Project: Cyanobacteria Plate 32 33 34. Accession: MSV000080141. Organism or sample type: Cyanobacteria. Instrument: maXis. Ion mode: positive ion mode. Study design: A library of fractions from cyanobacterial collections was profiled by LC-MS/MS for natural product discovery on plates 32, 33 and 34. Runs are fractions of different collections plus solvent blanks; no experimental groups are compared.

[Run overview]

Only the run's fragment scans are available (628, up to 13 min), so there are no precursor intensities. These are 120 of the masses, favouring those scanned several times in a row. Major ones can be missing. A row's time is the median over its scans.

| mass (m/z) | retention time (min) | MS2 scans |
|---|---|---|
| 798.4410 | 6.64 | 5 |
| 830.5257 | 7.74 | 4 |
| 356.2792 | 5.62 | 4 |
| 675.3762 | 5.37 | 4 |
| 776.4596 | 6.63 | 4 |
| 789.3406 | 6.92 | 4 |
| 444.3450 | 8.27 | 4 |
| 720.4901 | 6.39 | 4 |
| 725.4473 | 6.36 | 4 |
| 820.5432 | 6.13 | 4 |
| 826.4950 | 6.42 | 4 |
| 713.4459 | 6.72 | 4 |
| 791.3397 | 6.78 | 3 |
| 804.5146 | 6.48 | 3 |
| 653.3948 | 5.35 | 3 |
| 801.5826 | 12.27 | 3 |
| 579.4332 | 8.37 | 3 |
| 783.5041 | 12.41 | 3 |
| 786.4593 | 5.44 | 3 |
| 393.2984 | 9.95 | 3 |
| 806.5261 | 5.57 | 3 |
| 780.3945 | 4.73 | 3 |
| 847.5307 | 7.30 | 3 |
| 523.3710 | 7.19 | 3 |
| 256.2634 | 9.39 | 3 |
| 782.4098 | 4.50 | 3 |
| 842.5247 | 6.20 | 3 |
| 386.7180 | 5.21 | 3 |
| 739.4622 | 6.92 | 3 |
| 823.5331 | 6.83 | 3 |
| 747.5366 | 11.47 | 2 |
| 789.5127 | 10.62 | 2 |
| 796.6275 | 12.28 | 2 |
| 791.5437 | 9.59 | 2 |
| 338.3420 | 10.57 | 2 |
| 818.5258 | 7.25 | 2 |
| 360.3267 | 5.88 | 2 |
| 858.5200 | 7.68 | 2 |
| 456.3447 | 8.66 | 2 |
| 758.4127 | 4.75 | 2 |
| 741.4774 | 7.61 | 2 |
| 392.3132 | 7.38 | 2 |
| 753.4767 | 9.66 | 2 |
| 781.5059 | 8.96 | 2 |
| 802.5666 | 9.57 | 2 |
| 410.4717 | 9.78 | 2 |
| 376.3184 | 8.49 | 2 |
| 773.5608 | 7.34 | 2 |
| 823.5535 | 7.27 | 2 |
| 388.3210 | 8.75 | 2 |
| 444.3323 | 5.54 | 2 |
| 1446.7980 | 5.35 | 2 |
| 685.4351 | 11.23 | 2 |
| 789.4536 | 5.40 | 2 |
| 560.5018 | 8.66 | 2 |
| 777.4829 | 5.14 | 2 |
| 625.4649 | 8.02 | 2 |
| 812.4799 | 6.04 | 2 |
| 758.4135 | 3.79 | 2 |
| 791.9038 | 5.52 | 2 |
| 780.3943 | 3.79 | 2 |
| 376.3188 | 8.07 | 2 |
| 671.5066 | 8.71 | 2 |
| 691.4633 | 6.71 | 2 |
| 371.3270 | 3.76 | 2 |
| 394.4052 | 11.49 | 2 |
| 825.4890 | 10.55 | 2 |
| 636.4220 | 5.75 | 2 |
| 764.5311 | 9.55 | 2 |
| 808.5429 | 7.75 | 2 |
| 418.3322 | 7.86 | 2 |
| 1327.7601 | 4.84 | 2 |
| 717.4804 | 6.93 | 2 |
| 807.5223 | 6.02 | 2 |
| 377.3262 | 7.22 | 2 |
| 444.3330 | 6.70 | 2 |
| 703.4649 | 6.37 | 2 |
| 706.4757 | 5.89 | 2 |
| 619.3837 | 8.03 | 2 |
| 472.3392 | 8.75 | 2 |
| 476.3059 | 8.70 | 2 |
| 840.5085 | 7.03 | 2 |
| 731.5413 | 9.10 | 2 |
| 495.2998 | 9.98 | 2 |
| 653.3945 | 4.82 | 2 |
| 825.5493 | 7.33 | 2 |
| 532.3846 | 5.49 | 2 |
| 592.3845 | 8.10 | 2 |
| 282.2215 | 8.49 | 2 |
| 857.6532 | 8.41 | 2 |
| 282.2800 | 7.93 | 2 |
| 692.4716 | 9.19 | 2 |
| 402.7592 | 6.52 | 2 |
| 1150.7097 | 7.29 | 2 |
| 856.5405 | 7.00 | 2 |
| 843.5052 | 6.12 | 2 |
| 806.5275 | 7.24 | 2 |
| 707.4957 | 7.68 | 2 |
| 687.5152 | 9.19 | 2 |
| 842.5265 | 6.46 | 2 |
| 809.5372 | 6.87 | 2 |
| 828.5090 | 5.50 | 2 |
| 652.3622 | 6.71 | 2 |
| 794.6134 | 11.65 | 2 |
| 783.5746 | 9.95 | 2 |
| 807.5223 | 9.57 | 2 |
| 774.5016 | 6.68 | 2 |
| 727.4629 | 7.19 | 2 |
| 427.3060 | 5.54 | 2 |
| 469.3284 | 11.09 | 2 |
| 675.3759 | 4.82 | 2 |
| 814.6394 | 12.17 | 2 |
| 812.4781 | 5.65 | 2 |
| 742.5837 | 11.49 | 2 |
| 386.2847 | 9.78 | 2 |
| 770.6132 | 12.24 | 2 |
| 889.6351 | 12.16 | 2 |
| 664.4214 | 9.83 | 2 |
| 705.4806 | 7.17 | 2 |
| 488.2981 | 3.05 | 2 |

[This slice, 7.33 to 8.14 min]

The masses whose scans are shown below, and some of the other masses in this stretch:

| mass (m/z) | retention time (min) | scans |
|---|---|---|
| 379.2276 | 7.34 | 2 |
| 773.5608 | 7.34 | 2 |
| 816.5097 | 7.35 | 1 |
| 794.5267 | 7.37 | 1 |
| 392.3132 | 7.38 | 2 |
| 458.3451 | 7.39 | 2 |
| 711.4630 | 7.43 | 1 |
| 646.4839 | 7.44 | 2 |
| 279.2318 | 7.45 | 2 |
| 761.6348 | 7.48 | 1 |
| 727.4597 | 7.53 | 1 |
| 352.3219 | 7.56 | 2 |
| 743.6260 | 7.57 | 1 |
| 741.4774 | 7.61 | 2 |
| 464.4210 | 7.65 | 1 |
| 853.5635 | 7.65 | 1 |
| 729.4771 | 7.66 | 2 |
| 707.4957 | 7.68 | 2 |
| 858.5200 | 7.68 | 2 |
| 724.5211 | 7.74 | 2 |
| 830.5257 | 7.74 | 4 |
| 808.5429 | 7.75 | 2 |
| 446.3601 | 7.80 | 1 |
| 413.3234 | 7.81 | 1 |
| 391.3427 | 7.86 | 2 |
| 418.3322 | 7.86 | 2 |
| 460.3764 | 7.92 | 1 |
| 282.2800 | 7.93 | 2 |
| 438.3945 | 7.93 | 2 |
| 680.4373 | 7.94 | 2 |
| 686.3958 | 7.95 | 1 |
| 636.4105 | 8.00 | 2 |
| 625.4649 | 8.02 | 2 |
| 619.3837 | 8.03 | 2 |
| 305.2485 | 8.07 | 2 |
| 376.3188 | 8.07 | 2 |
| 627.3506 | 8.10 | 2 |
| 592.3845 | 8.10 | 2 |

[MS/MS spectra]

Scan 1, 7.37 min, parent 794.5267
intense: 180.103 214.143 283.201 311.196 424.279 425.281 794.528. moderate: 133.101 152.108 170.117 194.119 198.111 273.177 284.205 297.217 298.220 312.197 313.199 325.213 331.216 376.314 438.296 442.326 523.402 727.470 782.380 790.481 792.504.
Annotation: By mass alone: 152.108 C9H14NO+, 133.101 C10H13+.

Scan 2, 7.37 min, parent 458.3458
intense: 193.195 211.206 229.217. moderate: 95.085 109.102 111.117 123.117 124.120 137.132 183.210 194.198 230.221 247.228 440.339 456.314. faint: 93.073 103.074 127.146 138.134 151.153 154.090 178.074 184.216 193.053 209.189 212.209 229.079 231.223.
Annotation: Tentative formulas, best first: C25H48NO6+, score 0.77. If right, neutral C25H47NO6, [M+H]+. Assuming C25H48NO6+: fragment formulas: 440.339 C25H46NO5+, 247.228 C14H31O3+, 229.217 C14H29O2+, 211.206 C14H27O+, 193.195 C14H25+, 183.210 C13H27+, 137.132 C10H17+, 123.117 C9H15+, 111.117 C8H15+, 109.102 C8H13+, 95.085 C7H11+.

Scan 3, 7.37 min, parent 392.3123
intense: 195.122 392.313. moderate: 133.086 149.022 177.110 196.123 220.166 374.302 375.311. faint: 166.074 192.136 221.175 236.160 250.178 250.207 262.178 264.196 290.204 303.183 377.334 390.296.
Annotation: Tentative formulas, best first: C19H42N3O5+, score 0.68. If right, neutral C19H41N3O5, [M+H]+. Assuming C19H42N3O5+: assigned ions: 374.302 C19H40N3O4+, 221.175 C11H25O4+, 220.166 C9H22N3O3+, 195.122 C8H19O5+.

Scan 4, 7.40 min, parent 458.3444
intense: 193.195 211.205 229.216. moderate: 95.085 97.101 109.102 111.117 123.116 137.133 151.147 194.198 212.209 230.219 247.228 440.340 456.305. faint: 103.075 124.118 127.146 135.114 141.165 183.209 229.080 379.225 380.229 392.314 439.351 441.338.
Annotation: By mass alone: 137.133 C10H17+, 123.116 C9H15+, 111.117 C8H15+, 109.102 C8H13+, 97.101 C7H13+, 95.085 C7H11+.

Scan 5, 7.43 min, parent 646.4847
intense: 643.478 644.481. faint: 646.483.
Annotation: Tentative composition C42H64NO4+. Another ion of the same compound would help confirm this. Much of the strong signal is not assigned to this ion.

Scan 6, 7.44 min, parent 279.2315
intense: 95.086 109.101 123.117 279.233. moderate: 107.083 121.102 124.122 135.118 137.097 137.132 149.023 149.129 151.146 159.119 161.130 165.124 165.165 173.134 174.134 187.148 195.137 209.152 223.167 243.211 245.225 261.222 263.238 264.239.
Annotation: Ion formula C18H31O2+; adduct and structure open.

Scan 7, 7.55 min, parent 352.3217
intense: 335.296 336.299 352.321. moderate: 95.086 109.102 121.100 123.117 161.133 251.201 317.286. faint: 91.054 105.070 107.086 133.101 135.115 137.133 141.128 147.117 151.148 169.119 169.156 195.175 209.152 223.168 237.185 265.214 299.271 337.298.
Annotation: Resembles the [M+H]+ spectrum of FA 18:2 amide of putrescine (m/z 351.3370); the precursor differs by +O -HN. Formula C22H41NO2, [M+H]+. The formula is firmer than the structure.
Annotated peaks:
  m/z 91.054 C7H7+
  m/z 95.086 C7H11+
  m/z 105.070 C8H9+
  m/z 107.086 C8H11+
  m/z 109.102 C8H13+
  m/z 121.100 C9H13+
  m/z 123.117 C9H15+
  m/z 133.101 C10H13+
  m/z 137.133 C10H17+
  m/z 147.117 C11H15+
  m/z 151.148 C11H19+
  m/z 161.133 C12H17+
  m/z 237.185 C15H25O2+
  m/z 335.296 C22H39O2+ (NH3 lost)
  m/z 352.321 C22H42NO2+ (precursor)

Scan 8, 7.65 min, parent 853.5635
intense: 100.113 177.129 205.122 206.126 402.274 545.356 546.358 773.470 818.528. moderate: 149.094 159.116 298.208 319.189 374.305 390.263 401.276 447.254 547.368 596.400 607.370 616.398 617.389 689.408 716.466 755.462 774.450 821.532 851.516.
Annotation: Losses from the precursor: CH4O to 821.532, H2O + NH3 to 818.528. By mass alone: 100.113 C6H14N+.

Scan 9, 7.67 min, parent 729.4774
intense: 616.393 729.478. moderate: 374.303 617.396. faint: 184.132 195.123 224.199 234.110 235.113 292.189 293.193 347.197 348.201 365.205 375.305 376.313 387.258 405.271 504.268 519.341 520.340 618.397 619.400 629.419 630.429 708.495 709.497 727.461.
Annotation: C38H66N4NaO8+; most likely C38H66N4O8 as [M+Na]+. No structure assigned. Confidence 0.96. Likely class: Peptidomimetics.
Annotated peaks:
  m/z 629.419 C36H57N2O7+
  m/z 729.478 C38H66N4NaO8+ (precursor)

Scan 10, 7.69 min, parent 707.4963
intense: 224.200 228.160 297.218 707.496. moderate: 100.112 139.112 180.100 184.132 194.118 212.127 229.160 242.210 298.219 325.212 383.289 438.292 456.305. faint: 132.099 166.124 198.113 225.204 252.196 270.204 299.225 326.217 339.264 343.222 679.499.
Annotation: Appears at about the same time as scan 9, and together they fit one molecule, C38H66N4O8, as [M+Na]+ there and [M+H]+ here. The ion is then C38H67N4O8+.
Annotated peaks:
  m/z 100.112 C6H14N+
  m/z 139.112 C9H15O+
  m/z 184.132 C10H18NO2+
  m/z 194.118 C11H16NO2+
  m/z 198.113 C10H16NO3+
  m/z 212.127 C11H18NO3+
  m/z 224.200 C14H26NO+
  m/z 228.160 C12H22NO3+
  m/z 252.196 C15H26NO2+
  m/z 297.218 C16H29N2O3+
  m/z 325.212 C17H29N2O4+
  m/z 339.264 C19H35N2O3+
  m/z 343.222 C17H31N2O5+
  m/z 383.289 C21H39N2O4+
  m/z 456.305 C23H42N3O6+
  m/z 679.499 C37H67N4O7+ (CO lost)
  m/z 707.496 C38H67N4O8+ (precursor)

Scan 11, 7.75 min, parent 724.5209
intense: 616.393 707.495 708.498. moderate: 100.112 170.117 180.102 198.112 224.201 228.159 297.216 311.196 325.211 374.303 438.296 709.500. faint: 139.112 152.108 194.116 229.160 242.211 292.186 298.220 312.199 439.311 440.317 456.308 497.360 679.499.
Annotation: Comes out with scan 9, and together they fit one molecule, C38H66N4O8, as [M+Na]+ there and [M+NH4]+ here. That would make the ion C38H70N5O8+.
Annotated peaks:
  m/z 100.112 C6H14N+
  m/z 139.112 C9H15O+
  m/z 170.117 C9H16NO2+
  m/z 180.102 C10H14NO2+
  m/z 198.112 C10H16NO3+
  m/z 224.201 C14H26NO+
  m/z 228.159 C12H22NO3+
  m/z 297.216 C16H29N2O3+
  m/z 311.196 C16H27N2O4+
  m/z 325.211 C17H29N2O4+
  m/z 438.296 C23H40N3O5+
  m/z 456.308 C23H42N3O6+
  m/z 707.495 C38H67N4O8+ (NH3 lost)

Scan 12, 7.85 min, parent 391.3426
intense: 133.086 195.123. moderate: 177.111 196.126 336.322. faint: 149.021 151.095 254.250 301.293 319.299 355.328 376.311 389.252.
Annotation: Tentatively 2-[2-[2-(2-tetradecoxyethoxy)ethoxy]ethoxy]ethanol, CCCCCCCCCCCCCCOCCOCCOCCOCCO or a related isomer (C22H46O5, [M+H]+). Confidence 0.58. Likely class: Organooxygen compounds.
Annotated peaks:
  m/z 195.123 C8H19O5+
  m/z 319.299 C22H39O+

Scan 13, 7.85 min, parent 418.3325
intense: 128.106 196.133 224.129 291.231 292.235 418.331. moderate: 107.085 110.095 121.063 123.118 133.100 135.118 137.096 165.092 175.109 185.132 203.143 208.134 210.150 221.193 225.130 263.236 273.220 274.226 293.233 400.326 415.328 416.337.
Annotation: Tentative composition C26H44NO3+. Confidence 0.58.
Annotated peaks:
  m/z 107.085 C8H11+
  m/z 128.106 C7H14NO+
  m/z 133.100 C10H13+
  m/z 137.096 C9H13O+
  m/z 165.092 C10H13O2+
  m/z 185.132 C14H17+
  m/z 196.133 C11H18NO2+
  m/z 203.143 C14H19O+
  m/z 208.134 C12H18NO2+
  m/z 224.129 C12H18NO3+
  m/z 263.236 C18H31O+
  m/z 273.220 C19H29O+
  m/z 291.231 C19H31O2+
  m/z 418.331 C26H44NO3+ (precursor)

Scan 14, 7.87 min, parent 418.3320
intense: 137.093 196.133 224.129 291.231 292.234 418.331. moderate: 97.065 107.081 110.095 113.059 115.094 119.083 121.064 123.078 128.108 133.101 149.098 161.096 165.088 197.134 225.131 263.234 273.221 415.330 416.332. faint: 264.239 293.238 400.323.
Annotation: Tentative composition C26H44NO3+. Confidence 0.58.
Annotated peaks:
  m/z 97.065 C6H9O+
  m/z 110.095 C7H12N+
  m/z 113.059 C6H9O2+
  m/z 121.064 C8H9O+
  m/z 128.108 C7H14NO+
  m/z 133.101 C10H13+
  m/z 161.096 C11H13O+
  m/z 196.133 C11H18NO2+
  m/z 224.129 C12H18NO3+
  m/z 273.221 C19H29O+
  m/z 291.231 C19H31O2+
  m/z 400.323 C26H42NO2+ (H2O lost)
  m/z 418.331 C26H44NO3+ (precursor)

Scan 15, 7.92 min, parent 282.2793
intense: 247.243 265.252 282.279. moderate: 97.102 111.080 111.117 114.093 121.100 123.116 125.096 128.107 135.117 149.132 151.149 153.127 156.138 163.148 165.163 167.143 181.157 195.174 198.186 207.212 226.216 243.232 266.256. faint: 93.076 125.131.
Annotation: A weak lead: FA 18:1 amide, C18H35NO, [M+H]+. Confidence 0.58.
Annotated peaks:
  m/z 97.102 C7H13+
  m/z 111.080 C7H11O+
  m/z 111.117 C8H15+
  m/z 123.116 C9H15+
  m/z 125.096 C8H13O+
  m/z 128.107 C7H14NO+
  m/z 135.117 C10H15+
  m/z 149.132 C11H17+
  m/z 151.149 C11H19+
  m/z 153.127 C10H17O+
  m/z 156.138 C9H18NO+
  m/z 165.163 C12H21+
  m/z 167.143 C11H19O+
  m/z 181.157 C12H21O+
  m/z 195.174 C13H23O+ (C5H13N lost)
  m/z 198.186 C12H24NO+ (C6H12 lost)
  m/z 226.216 C14H28NO+ (C4H8 lost)
  m/z 247.243 C18H31+ (H2O + NH3 lost)
  m/z 265.252 C18H33O+ (NH3 lost)
  m/z 282.279 C18H36NO+ (precursor)

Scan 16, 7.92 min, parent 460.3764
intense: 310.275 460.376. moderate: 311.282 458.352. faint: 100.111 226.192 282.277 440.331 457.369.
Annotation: Tentative composition C27H51NNaO3+. Another ion of the same compound would help confirm this. Confidence 0.82.
Annotated peaks:
  m/z 100.111 C6H14N+
  m/z 310.275 C19H36NO2+
  m/z 460.376 C27H51NNaO3+ (precursor)

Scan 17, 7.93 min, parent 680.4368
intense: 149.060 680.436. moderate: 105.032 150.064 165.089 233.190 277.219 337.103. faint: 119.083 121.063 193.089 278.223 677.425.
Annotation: Tentatively CCCCCCCCc1ccc(OCCOCCOCCOCCOCCOCCOCCOCCOC(=O)c2ccccc2)cc1 (C37H58O10, [M+NH4]+). Confidence 0.67.
Annotated peaks:
  m/z 149.060 C9H9O2+
  m/z 233.190 C16H25O+
  m/z 680.436 C37H62NO10+ (precursor)
Structure candidates for C37H58O10 [M+NH4]+, most likely first:
  CCCCCCCCc1ccc(OCCOCCOCCOCCOCCOCCOCCOCCOC(=O)c2ccccc2)cc1, p=0.67
  other, p=0.33

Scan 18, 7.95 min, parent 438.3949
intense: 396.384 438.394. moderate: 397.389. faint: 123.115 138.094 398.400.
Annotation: Tentative composition C27H52NO3+. Confidence 0.83.
Annotated peaks:
  m/z 396.384 C25H50NO2+ (C2H2O lost)
  m/z 438.394 C27H52NO3+ (precursor)
Structure candidates for C27H48O3 [M+NH4]+, most likely first:
  Cholestane-3,5,6-triol, CC(C)CCCC(C)C1CCC2C3CC(O)C4(O)CC(O)CCC4(C)C3CCC12C, p=0.11
  other, p=0.89

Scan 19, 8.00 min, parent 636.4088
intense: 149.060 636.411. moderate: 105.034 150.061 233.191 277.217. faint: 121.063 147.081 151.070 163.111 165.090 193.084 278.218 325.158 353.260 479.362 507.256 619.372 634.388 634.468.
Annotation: C35H58NO9+; most likely C35H54O9 as [M+NH4]+. No structure assigned. Confidence 0.88.
Annotated peaks:
  m/z 105.034 C7H5O+
  m/z 149.060 C9H9O2+
  m/z 233.191 C16H25O+
  m/z 277.217 C18H29O2+
  m/z 636.411 C35H58NO9+ (precursor)
Structure candidates for C35H54O9 [M+NH4]+, most likely first:
  CC(C)(C)CC(C)(C)c1ccc(OCCOCCOCCOCCOCCOCCOCCOC(=O)c2ccccc2)cc1 (in silico), p=0.17
  CCCCCCCCc1ccc(OCCOCCOCCOCCOCCOCCOCCOC(=O)c2ccccc2)cc1, p=0.04
  other, p=0.79

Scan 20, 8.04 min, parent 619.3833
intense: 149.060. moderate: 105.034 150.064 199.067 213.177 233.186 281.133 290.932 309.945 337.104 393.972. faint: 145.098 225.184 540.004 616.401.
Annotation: Comes out with scan 19, and together they fit one molecule, C35H54O9, as [M+NH4]+ there and [M+H]+ here. The ion is then C35H55O9+.
Annotated peaks:
  m/z 105.034 C7H5O+
  m/z 149.060 C9H9O2+
  m/z 225.184 C14H25O2+
  m/z 281.133 C22H17+

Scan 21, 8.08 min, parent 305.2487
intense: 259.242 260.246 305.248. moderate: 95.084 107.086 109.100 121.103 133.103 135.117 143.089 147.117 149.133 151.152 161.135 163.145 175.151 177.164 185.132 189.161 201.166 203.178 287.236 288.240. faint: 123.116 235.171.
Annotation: A weak lead: FA 20:4, C20H32O2, [M+H]+. This scan alone may not settle the call. Confidence 0.51.
Annotated peaks:
  m/z 107.086 C8H11+
  m/z 123.116 C9H15+
  m/z 135.117 C10H15+
  m/z 147.117 C11H15+
  m/z 149.133 C11H17+
  m/z 177.164 C13H21+
  m/z 235.171 C15H23O2+ (C5H10 lost)
  m/z 259.242 C19H31+ (CH2O2 lost)
  m/z 287.236 C20H31O+ (H2O lost)
  m/z 305.248 C20H33O2+ (precursor)

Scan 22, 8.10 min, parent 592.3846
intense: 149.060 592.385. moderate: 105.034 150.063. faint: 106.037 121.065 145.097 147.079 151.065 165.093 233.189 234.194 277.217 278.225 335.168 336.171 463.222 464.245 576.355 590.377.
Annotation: C33H54NO8+; most likely C33H50O8 as [M+NH4]+. No structure assigned. Confidence 0.98. Likely class: Benzene and substituted derivatives.
Annotated peaks:
  m/z 105.034 C7H5O+
  m/z 149.060 C9H9O2+
  m/z 233.189 C16H25O+
  m/z 592.385 C33H54NO8+ (precursor)
Structure candidates for C33H50O8 [M+NH4]+, most likely first:
  CCCCCCCCc1ccc(OCCOCCOCCOCCOCCOCCOC(=O)c2ccccc2)cc1, p=0.16
  CC(C)(C)CC(C)(C)c1ccc(OCCOCCOCCOCCOCCOCCOC(=O)c2ccccc2)cc1 (in silico), p=0.15
  other, p=0.69

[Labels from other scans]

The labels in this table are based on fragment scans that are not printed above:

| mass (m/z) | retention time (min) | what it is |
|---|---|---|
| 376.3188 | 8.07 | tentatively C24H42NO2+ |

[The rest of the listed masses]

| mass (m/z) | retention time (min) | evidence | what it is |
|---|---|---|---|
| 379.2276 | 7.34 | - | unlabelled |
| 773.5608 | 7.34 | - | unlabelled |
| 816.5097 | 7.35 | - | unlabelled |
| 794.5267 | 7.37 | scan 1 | unlabelled |
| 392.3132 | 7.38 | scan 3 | unlabelled |
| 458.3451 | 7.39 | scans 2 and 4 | unlabelled |
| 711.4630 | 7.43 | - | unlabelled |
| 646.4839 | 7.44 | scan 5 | tentatively C42H64NO4+ (the spectrum may be mixed) |
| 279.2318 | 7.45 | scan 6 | probably C18H31O2+ |
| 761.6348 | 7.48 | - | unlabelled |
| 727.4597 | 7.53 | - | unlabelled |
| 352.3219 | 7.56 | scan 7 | probably C22H41NO2 [M+H]+ |
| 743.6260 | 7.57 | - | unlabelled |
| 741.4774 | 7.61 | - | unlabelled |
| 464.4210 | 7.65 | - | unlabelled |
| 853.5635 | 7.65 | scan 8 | unlabelled |
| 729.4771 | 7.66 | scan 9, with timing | probably [M+Na]+ of the molecule that gives 707.4957 (C38H66N4O8) |
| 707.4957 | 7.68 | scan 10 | probably C38H66N4O8 [M+H]+ |
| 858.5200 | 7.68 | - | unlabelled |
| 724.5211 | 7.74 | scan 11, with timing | probably [M+NH4]+ of the molecule that gives 707.4957 (C38H66N4O8) |
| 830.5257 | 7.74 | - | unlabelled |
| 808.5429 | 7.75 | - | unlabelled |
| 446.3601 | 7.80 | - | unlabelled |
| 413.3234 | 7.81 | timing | probably [M+Na]+ of the molecule that gives 391.3427 (C22H46O5), usually a lab contaminant |
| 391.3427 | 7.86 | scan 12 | tentatively 2-[2-[2-(2-tetradecoxyethoxy)ethoxy]ethoxy]ethanol or an isomer, C22H46O5 [M+H]+, usually a lab contaminant |
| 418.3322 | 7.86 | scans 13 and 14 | tentatively C26H44NO3+ |
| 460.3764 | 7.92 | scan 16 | tentatively C27H51NNaO3+ |
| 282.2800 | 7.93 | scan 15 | tentatively FA 18:1 amide, C18H35NO [M+H]+, usually a lab contaminant |
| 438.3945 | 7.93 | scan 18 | tentatively C27H52NO3+ |
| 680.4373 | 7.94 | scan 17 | tentatively CCCCCCCCc1ccc(OCCOCCOCCOCCOCCOCCOCCOCCOC(=O)c2ccccc2)cc1, C37H58O10 [M+NH4]+, usually a lab contaminant |
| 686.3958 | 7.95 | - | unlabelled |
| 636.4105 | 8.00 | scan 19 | probably C35H54O9 [M+NH4]+ |
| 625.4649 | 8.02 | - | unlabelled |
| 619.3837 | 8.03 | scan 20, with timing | probably [M+H]+ of the molecule that gives 636.4105 (C35H54O9) |
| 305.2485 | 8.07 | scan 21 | tentatively FA 20:4, C20H32O2 [M+H]+ |
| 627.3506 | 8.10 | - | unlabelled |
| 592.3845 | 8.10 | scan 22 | probably C33H50O8 [M+NH4]+ |

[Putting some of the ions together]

- At 7.68 min, 3 masses probably come from one molecule, C38H66N4O8: 707.4957 [M+H]+, 729.4771 [M+Na]+ and 724.5211 [M+NH4]+.
- At 7.86 min, 2 masses probably come from one molecule, tentatively 2-[2-[2-(2-tetradecoxyethoxy)ethoxy]ethoxy]ethanol or an isomer (C22H46O5), usually a lab contaminant: 391.3427 [M+H]+ and 413.3234 [M+Na]+.
- At 8.00 min, 2 masses probably come from one molecule, C35H54O9: 636.4105 [M+NH4]+ and 619.3837 [M+H]+.